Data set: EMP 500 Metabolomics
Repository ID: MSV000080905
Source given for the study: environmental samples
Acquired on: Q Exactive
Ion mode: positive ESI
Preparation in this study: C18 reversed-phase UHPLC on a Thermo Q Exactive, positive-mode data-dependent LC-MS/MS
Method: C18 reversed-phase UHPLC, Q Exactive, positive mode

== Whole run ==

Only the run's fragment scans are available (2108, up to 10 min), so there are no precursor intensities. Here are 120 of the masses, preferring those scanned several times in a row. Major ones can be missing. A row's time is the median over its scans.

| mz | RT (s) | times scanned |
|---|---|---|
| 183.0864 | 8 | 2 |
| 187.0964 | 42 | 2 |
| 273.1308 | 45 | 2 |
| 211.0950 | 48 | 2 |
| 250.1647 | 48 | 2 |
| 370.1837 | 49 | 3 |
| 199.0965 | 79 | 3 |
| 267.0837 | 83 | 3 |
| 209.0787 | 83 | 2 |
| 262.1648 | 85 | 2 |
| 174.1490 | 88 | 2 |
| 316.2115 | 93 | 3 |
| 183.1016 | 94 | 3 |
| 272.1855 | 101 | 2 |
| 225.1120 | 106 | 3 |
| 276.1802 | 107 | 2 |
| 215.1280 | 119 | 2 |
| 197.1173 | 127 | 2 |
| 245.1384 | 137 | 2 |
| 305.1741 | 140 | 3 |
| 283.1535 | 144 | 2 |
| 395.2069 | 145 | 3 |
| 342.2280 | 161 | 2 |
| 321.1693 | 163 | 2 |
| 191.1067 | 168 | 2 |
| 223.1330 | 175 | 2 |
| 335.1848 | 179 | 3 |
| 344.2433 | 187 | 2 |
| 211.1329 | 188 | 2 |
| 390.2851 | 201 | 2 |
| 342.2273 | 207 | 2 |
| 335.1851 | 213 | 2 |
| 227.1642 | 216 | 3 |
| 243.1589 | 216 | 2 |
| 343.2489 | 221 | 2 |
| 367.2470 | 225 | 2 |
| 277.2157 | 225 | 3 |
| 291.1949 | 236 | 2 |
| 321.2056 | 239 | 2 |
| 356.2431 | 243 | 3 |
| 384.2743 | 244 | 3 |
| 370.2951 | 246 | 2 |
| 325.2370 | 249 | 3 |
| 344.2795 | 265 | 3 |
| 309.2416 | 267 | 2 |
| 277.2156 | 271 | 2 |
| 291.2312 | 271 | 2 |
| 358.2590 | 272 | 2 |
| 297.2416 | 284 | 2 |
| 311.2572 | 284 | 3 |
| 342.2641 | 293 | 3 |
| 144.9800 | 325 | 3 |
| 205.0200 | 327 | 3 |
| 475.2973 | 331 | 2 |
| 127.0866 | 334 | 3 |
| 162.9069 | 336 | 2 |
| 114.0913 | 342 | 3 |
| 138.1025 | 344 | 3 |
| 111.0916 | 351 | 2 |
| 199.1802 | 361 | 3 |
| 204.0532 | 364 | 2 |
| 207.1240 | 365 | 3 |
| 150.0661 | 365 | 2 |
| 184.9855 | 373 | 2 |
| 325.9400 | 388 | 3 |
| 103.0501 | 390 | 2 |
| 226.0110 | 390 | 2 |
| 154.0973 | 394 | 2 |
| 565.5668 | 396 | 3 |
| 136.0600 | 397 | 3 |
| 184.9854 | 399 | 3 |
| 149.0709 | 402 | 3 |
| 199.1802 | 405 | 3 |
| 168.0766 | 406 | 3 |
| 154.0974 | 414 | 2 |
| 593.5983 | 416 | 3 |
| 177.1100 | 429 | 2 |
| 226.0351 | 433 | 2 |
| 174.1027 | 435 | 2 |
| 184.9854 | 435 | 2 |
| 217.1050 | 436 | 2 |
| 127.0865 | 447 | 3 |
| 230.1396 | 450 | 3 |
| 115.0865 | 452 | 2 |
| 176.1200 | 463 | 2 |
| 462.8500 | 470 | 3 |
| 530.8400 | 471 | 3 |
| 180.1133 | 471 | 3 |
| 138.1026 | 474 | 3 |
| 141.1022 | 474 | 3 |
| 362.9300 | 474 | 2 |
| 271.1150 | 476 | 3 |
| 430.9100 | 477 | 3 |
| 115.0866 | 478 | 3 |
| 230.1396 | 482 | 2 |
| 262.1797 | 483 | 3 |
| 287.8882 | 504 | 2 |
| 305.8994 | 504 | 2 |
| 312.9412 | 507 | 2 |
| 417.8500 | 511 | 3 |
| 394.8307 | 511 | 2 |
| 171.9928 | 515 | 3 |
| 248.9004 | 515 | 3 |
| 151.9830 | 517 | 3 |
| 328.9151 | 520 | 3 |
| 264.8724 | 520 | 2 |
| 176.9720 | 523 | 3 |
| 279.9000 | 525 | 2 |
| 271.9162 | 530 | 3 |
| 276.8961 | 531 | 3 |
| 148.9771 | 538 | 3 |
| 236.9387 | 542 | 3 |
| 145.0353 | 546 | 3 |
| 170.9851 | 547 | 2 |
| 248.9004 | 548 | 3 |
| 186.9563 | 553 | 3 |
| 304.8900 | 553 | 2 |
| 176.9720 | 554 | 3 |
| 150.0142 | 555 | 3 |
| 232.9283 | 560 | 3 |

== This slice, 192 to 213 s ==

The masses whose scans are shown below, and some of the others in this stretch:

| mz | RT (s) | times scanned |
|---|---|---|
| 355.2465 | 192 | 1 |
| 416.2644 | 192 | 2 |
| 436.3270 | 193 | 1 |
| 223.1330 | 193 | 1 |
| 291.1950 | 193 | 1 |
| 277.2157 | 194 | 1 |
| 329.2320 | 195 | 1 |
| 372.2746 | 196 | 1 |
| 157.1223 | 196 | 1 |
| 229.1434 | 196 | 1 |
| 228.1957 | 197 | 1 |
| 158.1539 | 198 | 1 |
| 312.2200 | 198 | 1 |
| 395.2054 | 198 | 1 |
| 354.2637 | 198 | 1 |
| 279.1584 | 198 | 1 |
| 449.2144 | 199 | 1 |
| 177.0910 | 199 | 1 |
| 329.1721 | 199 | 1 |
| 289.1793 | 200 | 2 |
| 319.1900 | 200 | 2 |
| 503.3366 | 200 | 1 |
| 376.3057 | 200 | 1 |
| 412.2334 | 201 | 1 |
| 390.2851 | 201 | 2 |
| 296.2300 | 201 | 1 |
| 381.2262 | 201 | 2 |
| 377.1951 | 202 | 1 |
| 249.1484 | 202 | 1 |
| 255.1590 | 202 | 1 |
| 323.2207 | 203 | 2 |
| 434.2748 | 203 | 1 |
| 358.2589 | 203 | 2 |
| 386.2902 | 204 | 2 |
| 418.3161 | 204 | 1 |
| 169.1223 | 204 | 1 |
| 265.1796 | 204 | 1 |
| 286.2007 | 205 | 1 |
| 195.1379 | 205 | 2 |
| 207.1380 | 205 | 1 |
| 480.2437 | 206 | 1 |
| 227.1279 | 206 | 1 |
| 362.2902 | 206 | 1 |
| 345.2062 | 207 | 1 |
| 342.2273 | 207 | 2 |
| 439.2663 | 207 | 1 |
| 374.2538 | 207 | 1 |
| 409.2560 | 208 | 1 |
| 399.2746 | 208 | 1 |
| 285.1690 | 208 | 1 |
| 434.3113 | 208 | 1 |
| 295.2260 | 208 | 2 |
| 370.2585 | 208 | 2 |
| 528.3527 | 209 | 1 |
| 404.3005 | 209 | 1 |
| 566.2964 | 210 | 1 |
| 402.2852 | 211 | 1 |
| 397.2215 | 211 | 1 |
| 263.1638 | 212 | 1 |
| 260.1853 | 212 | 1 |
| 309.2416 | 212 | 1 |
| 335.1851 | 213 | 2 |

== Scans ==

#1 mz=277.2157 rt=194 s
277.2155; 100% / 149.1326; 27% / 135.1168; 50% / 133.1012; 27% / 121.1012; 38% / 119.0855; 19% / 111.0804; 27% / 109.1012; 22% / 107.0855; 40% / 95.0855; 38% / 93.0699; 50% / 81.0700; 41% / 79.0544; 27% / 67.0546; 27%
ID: Ion formula C18H29O2+; adduct and structure open.
Peak formulas, by exact mass:
- 67.0546 C5H7+
- 79.0544 C6H7+
- 81.0700 C6H9+
- 93.0699 C7H9+
- 95.0855 C7H11+
- 107.0855 C8H11+
- 109.1012 C8H13+
- 111.0804 C7H11O+
- 119.0855 C9H11+
- 121.1012 C9H13+
- 133.1012 C10H13+
- 135.1168 C10H15+
- 149.1326 C11H17+
- 277.2155 C18H29O2+ precursor

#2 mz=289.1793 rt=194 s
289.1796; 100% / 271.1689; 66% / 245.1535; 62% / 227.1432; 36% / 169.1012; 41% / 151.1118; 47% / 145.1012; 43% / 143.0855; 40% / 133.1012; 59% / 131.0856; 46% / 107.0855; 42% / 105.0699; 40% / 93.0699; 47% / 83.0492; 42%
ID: Level 3: related to the [M+H]+ ion of adrenosterone, CC12CC(=O)C3C(CCC4=CC(=O)CCC43C)C1CCC2=O, with -C (-12.0000 Da). So [M+H]+ of C18H24O3. Treat the relationship as a lead only.
Peak formulas, by exact mass:
- 83.0492 C5H7O+
- 93.0699 C7H9+
- 105.0699 C8H9+
- 107.0855 C8H11+
- 131.0856 C10H11+
- 133.1012 C10H13+
- 143.0855 C11H11+
- 145.1012 C11H13+
- 151.1118 C10H15O+
- 169.1012 C13H13+
- 227.1432 C16H19O+ loss of C2H6O2
- 245.1535 C16H21O2+ loss of C2H4O
- 271.1689 C18H23O2+ loss of H2O
- 289.1796 C18H25O3+ precursor

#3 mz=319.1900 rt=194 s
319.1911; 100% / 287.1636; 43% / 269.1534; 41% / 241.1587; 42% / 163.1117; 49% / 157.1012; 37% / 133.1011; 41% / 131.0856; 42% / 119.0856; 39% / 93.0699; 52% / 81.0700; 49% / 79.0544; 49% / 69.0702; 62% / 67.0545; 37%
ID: Ion C19H27O4+, likely [M+H]+ of C19H26O4; structure open.
Candidates for C19H26O4 [M+H]+, with the chance of each:
- C=CCC1=C(C)C(O)(C=CC(C)=CC(=O)OC)C(C)(C)CC1=O, p=0.21
- COC(=O)C1(C)CCC(=O)C(C)=C1C=CC(C)=CCCC(C)=O, p=0.04
- none of these, p=0.75
Peak formulas, by exact mass:
- 67.0545 C5H7+
- 69.0702 C5H9+
- 79.0544 C6H7+
- 81.0700 C6H9+
- 93.0699 C7H9+
- 119.0856 C9H11+
- 131.0856 C10H11+
- 133.1011 C10H13+
- 157.1012 C12H13+
- 163.1117 C11H15O+
- 241.1587 C17H21O+ loss of C2H6O3
- 269.1534 C18H21O2+
- 287.1636 C18H23O3+ loss of CH4O
- 319.1911 C19H27O4+ precursor

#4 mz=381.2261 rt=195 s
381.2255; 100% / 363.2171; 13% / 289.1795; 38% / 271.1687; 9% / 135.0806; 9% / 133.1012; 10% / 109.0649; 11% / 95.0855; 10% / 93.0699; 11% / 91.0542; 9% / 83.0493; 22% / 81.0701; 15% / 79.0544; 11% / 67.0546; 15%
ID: Tentative composition C21H33O6+.
Peak formulas, by exact mass:
- 67.0546 C5H7+
- 79.0544 C6H7+
- 81.0701 C6H9+
- 83.0493 C5H7O+
- 91.0542 C7H7+
- 93.0699 C7H9+
- 95.0855 C7H11+
- 109.0649 C7H9O+
- 133.1012 C10H13+
- 135.0806 C9H11O+
- 271.1687 C18H23O2+
- 289.1795 C18H25O3+ loss of C3H8O3
- 363.2171 C21H31O5+ loss of H2O
- 381.2255 C21H33O6+ precursor

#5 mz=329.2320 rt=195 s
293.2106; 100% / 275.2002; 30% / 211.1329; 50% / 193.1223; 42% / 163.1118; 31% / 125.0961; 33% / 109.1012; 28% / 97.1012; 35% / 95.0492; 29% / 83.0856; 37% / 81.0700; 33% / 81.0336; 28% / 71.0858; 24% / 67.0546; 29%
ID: Ion C18H33O5+, likely [M+H]+ of C18H32O5; structure open.
Peak formulas, by exact mass:
- 67.0546 C5H7+
- 71.0858 C5H11+
- 81.0336 C5H5O+
- 81.0700 C6H9+
- 83.0856 C6H11+
- 95.0492 C6H7O+
- 97.1012 C7H13+
- 109.1012 C8H13+
- 125.0961 C8H13O+
- 163.1118 C11H15O+
- 211.1329 C12H19O3+
- 275.2002 C18H27O2+ loss of 3 H2O
- 293.2106 C18H29O3+ loss of 2 H2O

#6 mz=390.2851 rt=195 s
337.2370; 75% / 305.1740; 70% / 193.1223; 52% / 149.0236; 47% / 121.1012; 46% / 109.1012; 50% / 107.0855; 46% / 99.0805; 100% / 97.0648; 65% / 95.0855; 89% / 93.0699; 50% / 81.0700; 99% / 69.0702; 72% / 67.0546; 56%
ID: Ion formula C20H40NO6+; adduct and structure open. This ion alone may not settle the call.
Peak formulas, by exact mass:
- 67.0546 C5H7+
- 69.0702 C5H9+
- 81.0700 C6H9+
- 93.0699 C7H9+
- 95.0855 C7H11+
- 97.0648 C6H9O+
- 99.0805 C6H11O+
- 107.0855 C8H11+
- 109.1012 C8H13+
- 121.1012 C9H13+
- 149.0236 C8H5O3+
- 193.1223 C12H17O2+
- 337.2370 C20H33O4+ loss of 2 H2O + NH3

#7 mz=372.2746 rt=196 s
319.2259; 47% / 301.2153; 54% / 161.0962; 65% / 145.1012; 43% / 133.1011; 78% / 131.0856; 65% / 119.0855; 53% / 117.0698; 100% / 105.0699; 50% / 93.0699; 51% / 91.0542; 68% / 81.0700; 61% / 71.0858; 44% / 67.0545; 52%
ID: Ion C20H38NO5+, likely [M+NH4]+ of C20H34O5; structure open.
Candidates for C20H34O5 [M+NH4]+, with the chance of each:
- 13,14-dihydro-15-keto-PGF2alpha (LMFA03010027), CCCCCC(=O)CCC1C(O)CC(O)C1CC=CCCCC(=O)O, p=0.36
- none of these, p=0.64
Peak formulas, by exact mass:
- 67.0545 C5H7+
- 71.0858 C5H11+
- 81.0700 C6H9+
- 91.0542 C7H7+
- 93.0699 C7H9+
- 105.0699 C8H9+
- 117.0698 C9H9+
- 119.0855 C9H11+
- 131.0856 C10H11+
- 133.1011 C10H13+
- 145.1012 C11H13+
- 161.0962 C11H13O+
- 301.2153 C20H29O2+
- 319.2259 C20H31O3+ loss of 2 H2O + NH3

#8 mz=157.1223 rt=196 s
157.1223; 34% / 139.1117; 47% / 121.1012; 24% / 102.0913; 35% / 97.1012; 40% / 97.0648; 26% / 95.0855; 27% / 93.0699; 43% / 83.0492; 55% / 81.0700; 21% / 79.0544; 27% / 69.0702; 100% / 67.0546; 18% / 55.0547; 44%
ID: Ion formula C9H17O2+; adduct and structure open.
Peak formulas, by exact mass:
- 55.0547 C4H7+
- 67.0546 C5H7+ loss of C4H10O2
- 69.0702 C5H9+ loss of C4H8O2
- 79.0544 C6H7+
- 81.0700 C6H9+ loss of C3H8O2
- 83.0492 C5H7O+ loss of C4H10O
- 93.0699 C7H9+
- 95.0855 C7H11+ loss of C2H6O2
- 97.0648 C6H9O+ loss of C3H8O
- 97.1012 C7H13+ loss of C2H4O2
- 121.1012 C9H13+ loss of 2 H2O
- 139.1117 C9H15O+ loss of H2O
- 157.1223 C9H17O2+ precursor

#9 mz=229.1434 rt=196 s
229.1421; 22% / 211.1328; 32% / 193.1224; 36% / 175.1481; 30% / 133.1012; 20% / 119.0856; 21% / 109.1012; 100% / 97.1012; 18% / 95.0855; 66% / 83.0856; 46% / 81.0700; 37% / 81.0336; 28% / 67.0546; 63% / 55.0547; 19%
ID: Likely the lipid FA 12:2;O2 (C12H20O4, [M+H]+).
Peak formulas, by exact mass:
- 55.0547 C4H7+
- 67.0546 C5H7+
- 81.0336 C5H5O+
- 81.0700 C6H9+
- 83.0856 C6H11+
- 95.0855 C7H11+
- 97.1012 C7H13+
- 109.1012 C8H13+
- 119.0856 C9H11+
- 133.1012 C10H13+
- 193.1224 C12H17O2+ loss of 2 H2O
- 211.1328 C12H19O3+ loss of H2O
- 229.1421 C12H21O4+ precursor

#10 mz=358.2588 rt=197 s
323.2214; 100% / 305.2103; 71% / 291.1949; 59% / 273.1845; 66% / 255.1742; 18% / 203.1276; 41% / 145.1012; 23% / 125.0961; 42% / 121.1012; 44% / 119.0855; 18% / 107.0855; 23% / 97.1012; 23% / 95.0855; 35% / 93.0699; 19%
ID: Ion C19H36NO5+, likely [M+NH4]+ of C19H32O5; structure open.
Peak formulas, by exact mass:
- 93.0699 C7H9+
- 95.0855 C7H11+
- 97.1012 C7H13+
- 107.0855 C8H11+
- 119.0855 C9H11+
- 121.1012 C9H13+
- 125.0961 C8H13O+
- 145.1012 C11H13+
- 203.1276 C10H19O4+
- 255.1742 C18H23O+
- 273.1845 C18H25O2+
- 291.1949 C18H27O3+
- 305.2103 C19H29O3+ loss of 2 H2O + NH3
- 323.2214 C19H31O4+ loss of H2O + NH3

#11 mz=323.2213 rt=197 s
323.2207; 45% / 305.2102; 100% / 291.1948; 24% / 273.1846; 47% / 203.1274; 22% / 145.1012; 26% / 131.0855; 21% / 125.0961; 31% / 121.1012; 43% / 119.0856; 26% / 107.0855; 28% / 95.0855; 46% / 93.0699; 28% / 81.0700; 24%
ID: Elutes with scan 10, and together they fit one molecule, C19H32O5, as [M+NH4]+ there and [M+H-H2O]+ here. The ion is then C19H31O4+.
Peak formulas, by exact mass:
- 81.0700 C6H9+
- 93.0699 C7H9+
- 95.0855 C7H11+
- 107.0855 C8H11+
- 119.0856 C9H11+
- 121.1012 C9H13+
- 125.0961 C8H13O+
- 131.0855 C10H11+
- 145.1012 C11H13+
- 305.2102 C19H29O3+ loss of H2O
- 323.2207 C19H31O4+ precursor

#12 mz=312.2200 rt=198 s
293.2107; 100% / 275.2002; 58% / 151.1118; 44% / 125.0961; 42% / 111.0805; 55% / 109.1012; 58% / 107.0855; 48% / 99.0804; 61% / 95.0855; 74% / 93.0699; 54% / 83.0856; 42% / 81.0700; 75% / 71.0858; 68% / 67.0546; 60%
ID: Small ions: 109.1012 C8H13+, 107.0855 C8H11+, 95.0855 C7H11+, 93.0699 C7H9+, 83.0856 C6H11+, 81.0700 C6H9+, 71.0858 C5H11+, 67.0546 C5H7+.

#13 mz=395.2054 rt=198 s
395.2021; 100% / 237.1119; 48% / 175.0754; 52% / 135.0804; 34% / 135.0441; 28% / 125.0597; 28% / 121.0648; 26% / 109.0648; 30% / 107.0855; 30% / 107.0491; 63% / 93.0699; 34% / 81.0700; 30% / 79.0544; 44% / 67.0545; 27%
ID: Tentative composition C21H31O7+.
Peak formulas, by exact mass:
- 67.0545 C5H7+
- 79.0544 C6H7+
- 81.0700 C6H9+
- 93.0699 C7H9+
- 107.0491 C7H7O+
- 107.0855 C8H11+
- 109.0648 C7H9O+
- 121.0648 C8H9O+
- 125.0597 C7H9O2+
- 135.0441 C8H7O2+
- 135.0804 C9H11O+
- 175.0754 C11H11O2+
- 237.1119 C13H17O4+
- 395.2021 C21H31O7+ precursor

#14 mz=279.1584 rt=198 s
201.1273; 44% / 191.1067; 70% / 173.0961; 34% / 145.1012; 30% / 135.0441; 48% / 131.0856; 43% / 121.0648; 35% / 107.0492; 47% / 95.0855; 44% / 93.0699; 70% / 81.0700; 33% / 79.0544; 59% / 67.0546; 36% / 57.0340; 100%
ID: Ion C16H23O4+, likely [M+H]+ of C16H22O4; structure open.
Peak formulas, by exact mass:
- 57.0340 C3H5O+
- 67.0546 C5H7+
- 79.0544 C6H7+
- 81.0700 C6H9+
- 93.0699 C7H9+
- 95.0855 C7H11+
- 107.0492 C7H7O+
- 121.0648 C8H9O+
- 131.0856 C10H11+
- 135.0441 C8H7O2+
- 145.1012 C11H13+
- 173.0961 C12H13O+
- 191.1067 C12H15O2+ loss of C4H8O2
- 201.1273 C14H17O+ loss of C2H6O3

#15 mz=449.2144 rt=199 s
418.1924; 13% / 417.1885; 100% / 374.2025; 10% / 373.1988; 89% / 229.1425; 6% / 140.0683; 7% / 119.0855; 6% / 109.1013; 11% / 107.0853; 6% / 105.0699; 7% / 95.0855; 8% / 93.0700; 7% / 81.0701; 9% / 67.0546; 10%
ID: Tentative composition C22H34NaO8+.
Peak formulas, by exact mass:
- 67.0546 C5H7+
- 81.0701 C6H9+
- 93.0700 C7H9+
- 95.0855 C7H11+
- 105.0699 C8H9+
- 107.0853 C8H11+
- 109.1013 C8H13+
- 119.0855 C9H11+
- 417.1885 C21H30NaO7+ loss of CH4O

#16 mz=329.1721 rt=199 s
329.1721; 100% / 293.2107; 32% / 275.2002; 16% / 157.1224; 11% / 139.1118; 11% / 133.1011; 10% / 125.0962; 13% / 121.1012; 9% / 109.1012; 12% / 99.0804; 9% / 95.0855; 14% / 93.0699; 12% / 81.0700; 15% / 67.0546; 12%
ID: Ion formula C18H26NaO4+; adduct and structure open. This ion alone may not settle the call.
Peak formulas, by exact mass:
- 67.0546 C5H7+
- 81.0700 C6H9+
- 93.0699 C7H9+
- 95.0855 C7H11+
- 99.0804 C6H11O+
- 109.1012 C8H13+
- 121.1012 C9H13+
- 125.0962 C8H13O+
- 133.1011 C10H13+
- 139.1118 C9H15O+
- 157.1224 C9H17O2+
- 329.1721 C18H26NaO4+ precursor

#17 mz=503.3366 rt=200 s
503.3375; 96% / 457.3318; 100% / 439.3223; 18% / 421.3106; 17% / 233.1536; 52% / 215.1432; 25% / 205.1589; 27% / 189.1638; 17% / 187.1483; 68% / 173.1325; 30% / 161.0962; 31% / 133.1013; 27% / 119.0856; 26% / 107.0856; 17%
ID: Ion C30H47O6+, likely [M+H]+ of C30H46O6; structure open.
Peak formulas, by exact mass:
- 107.0856 C8H11+
- 119.0856 C9H11+
- 133.1013 C10H13+
- 161.0962 C11H13O+
- 173.1325 C13H17+
- 187.1483 C14H19+
- 189.1638 C14H21+
- 205.1589 C14H21O+
- 215.1432 C15H19O+
- 233.1536 C15H21O2+
- 421.3106 C29H41O2+
- 439.3223 C29H43O3+ loss of CH2O2 + H2O
- 457.3318 C29H45O4+ loss of CH2O2
- 503.3375 C30H47O6+ precursor

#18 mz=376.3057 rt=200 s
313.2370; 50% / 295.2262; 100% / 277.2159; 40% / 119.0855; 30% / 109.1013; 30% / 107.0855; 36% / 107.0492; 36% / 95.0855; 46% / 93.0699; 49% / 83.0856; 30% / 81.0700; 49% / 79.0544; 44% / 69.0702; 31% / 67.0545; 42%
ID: Ion C20H42NO5+, likely [M+NH4]+ of C20H38O5; structure open.
Peak formulas, by exact mass:
- 67.0545 C5H7+
- 69.0702 C5H9+
- 79.0544 C6H7+
- 81.0700 C6H9+
- 83.0856 C6H11+
- 93.0699 C7H9+
- 95.0855 C7H11+
- 107.0492 C7H7O+
- 107.0855 C8H11+
- 109.1013 C8H13+
- 119.0855 C9H11+
- 277.2159 C18H29O2+
- 295.2262 C18H31O3+
- 313.2370 C18H33O4+

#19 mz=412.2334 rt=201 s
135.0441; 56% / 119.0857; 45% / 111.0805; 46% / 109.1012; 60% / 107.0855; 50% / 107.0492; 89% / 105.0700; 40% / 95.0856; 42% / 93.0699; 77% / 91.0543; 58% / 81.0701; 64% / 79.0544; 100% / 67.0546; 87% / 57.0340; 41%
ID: Ion C21H34NO7+, likely [M+NH4]+ of C21H30O7; structure open.
Peak formulas, by exact mass:
- 57.0340 C3H5O+
- 67.0546 C5H7+
- 79.0544 C6H7+
- 81.0701 C6H9+
- 91.0543 C7H7+
- 93.0699 C7H9+
- 95.0856 C7H11+
- 105.0700 C8H9+
- 107.0492 C7H7O+
- 107.0855 C8H11+
- 109.1012 C8H13+
- 111.0805 C7H11O+
- 119.0857 C9H11+
- 135.0441 C8H7O2+

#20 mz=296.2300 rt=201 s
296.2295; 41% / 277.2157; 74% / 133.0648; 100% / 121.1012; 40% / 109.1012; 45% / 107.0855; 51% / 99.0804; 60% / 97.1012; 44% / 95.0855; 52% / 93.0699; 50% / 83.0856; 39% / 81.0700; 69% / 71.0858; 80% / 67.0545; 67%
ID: Tentative composition C18H31O3+. What was isolated is the M+1 isotope of that ion.

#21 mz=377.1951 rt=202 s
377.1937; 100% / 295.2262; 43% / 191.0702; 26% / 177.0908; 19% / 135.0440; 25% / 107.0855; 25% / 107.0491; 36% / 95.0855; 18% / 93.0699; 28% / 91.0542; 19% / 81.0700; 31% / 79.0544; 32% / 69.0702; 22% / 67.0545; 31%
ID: Comes out with scan 19, and the two masses fit one molecule, C21H30O7, as [M+NH4]+ there and [M+H-H2O]+ here. The ion is then C21H29O6+.
Peak formulas, by exact mass:
- 67.0545 C5H7+
- 69.0702 C5H9+
- 79.0544 C6H7+
- 81.0700 C6H9+
- 91.0542 C7H7+
- 93.0699 C7H9+
- 95.0855 C7H11+
- 107.0491 C7H7O+
- 107.0855 C8H11+
- 135.0440 C8H7O2+
- 177.0908 C11H13O2+
- 191.0702 C11H11O3+
- 377.1937 C21H29O6+ precursor

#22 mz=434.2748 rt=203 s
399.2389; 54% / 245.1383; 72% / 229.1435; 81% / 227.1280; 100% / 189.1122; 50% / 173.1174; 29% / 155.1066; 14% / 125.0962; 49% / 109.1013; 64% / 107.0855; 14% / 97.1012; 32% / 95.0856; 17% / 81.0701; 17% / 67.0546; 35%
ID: Ion C21H40NO8+, likely [M+NH4]+ of C21H36O8; structure open.
Peak formulas, by exact mass:
- 67.0546 C5H7+
- 81.0701 C6H9+
- 95.0856 C7H11+
- 97.1012 C7H13+
- 107.0855 C8H11+
- 109.1013 C8H13+
- 125.0962 C8H13O+
- 155.1066 C9H15O2+
- 173.1174 C9H17O3+
- 189.1122 C9H17O4+
- 227.1280 C12H19O4+
- 229.1435 C12H21O4+
- 245.1383 C12H21O5+
- 399.2389 C21H35O7+ loss of H2O + NH3

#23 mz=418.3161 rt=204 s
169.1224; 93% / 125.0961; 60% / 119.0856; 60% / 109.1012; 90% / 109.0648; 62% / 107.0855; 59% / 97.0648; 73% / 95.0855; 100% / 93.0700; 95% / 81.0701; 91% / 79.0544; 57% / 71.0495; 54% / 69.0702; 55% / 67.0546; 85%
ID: Tentative composition C22H44NO6+.
Peak formulas, by exact mass:
- 67.0546 C5H7+
- 69.0702 C5H9+
- 71.0495 C4H7O+
- 79.0544 C6H7+
- 81.0701 C6H9+
- 93.0700 C7H9+
- 95.0855 C7H11+
- 97.0648 C6H9O+
- 107.0855 C8H11+
- 109.0648 C7H9O+
- 109.1012 C8H13+
- 119.0856 C9H11+
- 125.0961 C8H13O+
- 169.1224 C10H17O2+

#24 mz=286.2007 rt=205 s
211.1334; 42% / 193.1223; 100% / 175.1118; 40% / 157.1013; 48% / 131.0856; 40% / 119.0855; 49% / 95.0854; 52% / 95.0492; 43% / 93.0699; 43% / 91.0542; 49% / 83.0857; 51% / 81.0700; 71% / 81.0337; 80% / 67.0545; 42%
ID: Ion C15H28NO4+, likely [M+NH4]+ of C15H24O4; structure open.
Peak formulas, by exact mass:
- 67.0545 C5H7+
- 81.0337 C5H5O+
- 81.0700 C6H9+
- 83.0857 C6H11+
- 91.0542 C7H7+
- 93.0699 C7H9+
- 95.0492 C6H7O+
- 95.0854 C7H11+
- 119.0855 C9H11+
- 131.0856 C10H11+
- 157.1013 C12H13+
- 175.1118 C12H15O+
- 193.1223 C12H17O2+
- 211.1334 C12H19O3+ loss of C3H9NO

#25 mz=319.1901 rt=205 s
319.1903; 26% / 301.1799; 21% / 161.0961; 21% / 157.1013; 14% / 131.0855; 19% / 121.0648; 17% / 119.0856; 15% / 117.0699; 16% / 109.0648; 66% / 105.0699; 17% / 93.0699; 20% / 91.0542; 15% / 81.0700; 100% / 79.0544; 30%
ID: Ion formula C19H27O4+; adduct and structure open.
Peak formulas, by exact mass:
- 79.0544 C6H7+
- 81.0700 C6H9+
- 91.0542 C7H7+
- 93.0699 C7H9+
- 105.0699 C8H9+
- 109.0648 C7H9O+
- 117.0699 C9H9+
- 119.0856 C9H11+
- 121.0648 C8H9O+
- 131.0855 C10H11+
- 157.1013 C12H13+
- 161.0961 C11H13O+
- 301.1799 C19H25O3+ loss of H2O
- 319.1903 C19H27O4+ precursor

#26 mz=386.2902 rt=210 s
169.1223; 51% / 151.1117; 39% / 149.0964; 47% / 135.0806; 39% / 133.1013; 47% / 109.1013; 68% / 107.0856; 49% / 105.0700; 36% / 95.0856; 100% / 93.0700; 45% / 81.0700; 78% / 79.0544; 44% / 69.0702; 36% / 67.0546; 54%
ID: Tentative composition C21H40NO5+.
Candidates for C21H36O5 [M+NH4]+, with the chance of each:
- Carboprost, CCCCCC(C)(O)C=CC1C(O)CC(O)C1CC=CCCCC(=O)O, p=0.10
- none of these, p=0.90
Peak formulas, by exact mass:
- 67.0546 C5H7+
- 69.0702 C5H9+
- 79.0544 C6H7+
- 81.0700 C6H9+
- 93.0700 C7H9+
- 95.0856 C7H11+
- 105.0700 C8H9+
- 107.0856 C8H11+
- 109.1013 C8H13+
- 133.1013 C10H13+
- 135.0806 C9H11O+
- 149.0964 C10H13O+
- 151.1117 C10H15O+
- 169.1223 C10H17O2+

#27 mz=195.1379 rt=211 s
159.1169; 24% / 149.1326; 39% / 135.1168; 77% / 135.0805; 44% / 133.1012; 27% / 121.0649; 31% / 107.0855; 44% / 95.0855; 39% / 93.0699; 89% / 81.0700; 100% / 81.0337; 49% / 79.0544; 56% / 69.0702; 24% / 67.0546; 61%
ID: Ion formula C12H19O2+; adduct and structure open.
Peak formulas, by exact mass:
- 67.0546 C5H7+
- 69.0702 C5H9+
- 79.0544 C6H7+
- 81.0337 C5H5O+
- 81.0700 C6H9+
- 93.0699 C7H9+
- 95.0855 C7H11+
- 107.0855 C8H11+ loss of C4H8O2
- 121.0649 C8H9O+ loss of C4H10O
- 133.1012 C10H13+ loss of C2H6O2
- 135.0805 C9H11O+ loss of C3H8O
- 135.1168 C10H15+ loss of C2H4O2
- 149.1326 C11H17+ loss of CH2O2
- 159.1169 C12H15+ loss of 2 H2O

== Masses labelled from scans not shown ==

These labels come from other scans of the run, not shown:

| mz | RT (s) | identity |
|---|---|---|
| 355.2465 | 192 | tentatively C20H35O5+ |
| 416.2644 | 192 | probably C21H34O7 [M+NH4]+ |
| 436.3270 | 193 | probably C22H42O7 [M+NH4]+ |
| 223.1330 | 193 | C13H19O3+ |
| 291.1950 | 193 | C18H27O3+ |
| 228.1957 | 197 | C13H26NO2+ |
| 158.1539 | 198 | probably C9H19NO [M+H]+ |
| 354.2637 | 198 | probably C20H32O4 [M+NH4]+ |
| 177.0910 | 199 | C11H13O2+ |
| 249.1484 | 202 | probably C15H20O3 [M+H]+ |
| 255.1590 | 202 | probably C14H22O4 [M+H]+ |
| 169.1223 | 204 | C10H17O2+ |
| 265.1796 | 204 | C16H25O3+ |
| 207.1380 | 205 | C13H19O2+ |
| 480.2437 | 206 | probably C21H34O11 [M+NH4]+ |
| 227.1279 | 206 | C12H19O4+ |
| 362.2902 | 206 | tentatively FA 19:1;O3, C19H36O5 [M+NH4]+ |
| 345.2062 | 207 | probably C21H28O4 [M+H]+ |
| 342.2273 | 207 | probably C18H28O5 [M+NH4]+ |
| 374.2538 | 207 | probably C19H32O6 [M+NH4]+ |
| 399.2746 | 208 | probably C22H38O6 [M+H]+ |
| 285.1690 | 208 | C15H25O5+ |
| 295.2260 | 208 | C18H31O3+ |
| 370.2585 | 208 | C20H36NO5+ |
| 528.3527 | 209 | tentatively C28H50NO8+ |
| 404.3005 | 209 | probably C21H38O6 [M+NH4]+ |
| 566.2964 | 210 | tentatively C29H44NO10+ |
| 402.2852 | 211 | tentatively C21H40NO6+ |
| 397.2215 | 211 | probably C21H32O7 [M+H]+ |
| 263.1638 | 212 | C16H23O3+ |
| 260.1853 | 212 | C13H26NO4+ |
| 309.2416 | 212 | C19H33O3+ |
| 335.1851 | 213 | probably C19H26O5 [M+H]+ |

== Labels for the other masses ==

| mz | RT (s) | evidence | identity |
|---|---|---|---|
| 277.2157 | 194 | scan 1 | C18H29O2+ |
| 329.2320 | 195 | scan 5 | probably C18H32O5 [M+H]+ |
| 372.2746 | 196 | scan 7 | probably C20H34O5 [M+NH4]+ |
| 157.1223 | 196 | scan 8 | C9H17O2+ |
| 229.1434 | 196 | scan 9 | likely FA 12:2;O2, C12H20O4 [M+H]+ |
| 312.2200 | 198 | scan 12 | no label |
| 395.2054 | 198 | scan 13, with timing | probably [M+H]+ of the molecule that gives 412.2334 (C21H30O7) |
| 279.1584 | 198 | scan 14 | probably C16H22O4 [M+H]+ |
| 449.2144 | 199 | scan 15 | tentatively C22H34NaO8+ |
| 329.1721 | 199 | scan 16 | probably C18H26NaO4+ |
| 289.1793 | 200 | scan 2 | probably C18H24O3 [M+H]+ |
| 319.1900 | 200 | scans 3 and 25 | probably C19H26O4 [M+H]+ |
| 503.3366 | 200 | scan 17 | probably C30H46O6 [M+H]+ |
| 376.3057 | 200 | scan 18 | probably C20H38O5 [M+NH4]+ |
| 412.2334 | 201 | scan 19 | probably C21H30O7 [M+NH4]+ |
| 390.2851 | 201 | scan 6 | probably C20H40NO6+ |
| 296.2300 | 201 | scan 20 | perhaps an isotope peak of C18H31O3+ |
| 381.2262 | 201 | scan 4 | tentatively C21H33O6+ |
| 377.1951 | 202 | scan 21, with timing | probably [M+H-H2O]+ of the molecule that gives 412.2334 (C21H30O7) |
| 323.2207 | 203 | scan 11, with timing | probably [M+H-H2O]+ of the molecule that gives 358.2589 (C19H32O5) |
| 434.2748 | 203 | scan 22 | probably C21H36O8 [M+NH4]+ |
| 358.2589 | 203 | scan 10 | probably C19H32O5 [M+NH4]+ |
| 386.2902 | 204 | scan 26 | tentatively C21H40NO5+ |
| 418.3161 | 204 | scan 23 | tentatively C22H44NO6+ |
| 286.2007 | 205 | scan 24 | probably C15H24O4 [M+NH4]+ |
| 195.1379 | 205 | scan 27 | C12H19O2+ |
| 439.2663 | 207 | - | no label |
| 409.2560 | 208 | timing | probably [M+Na]+ of the molecule that gives 404.3005 (C21H38O6) |
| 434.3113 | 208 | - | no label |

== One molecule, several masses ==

- At 201 s, 3 masses probably come from one molecule, C21H30O7: 412.2334 [M+NH4]+, 395.2054 [M+H]+ and 377.1951 [M+H-H2O]+.
- At 203 s, 2 masses probably come from one molecule, C19H32O5: 358.2589 [M+NH4]+ and 323.2207 [M+H-H2O]+.
- At 209 s, 2 masses probably come from one molecule, C21H38O6: 404.3005 [M+NH4]+ and 409.2560 [M+Na]+.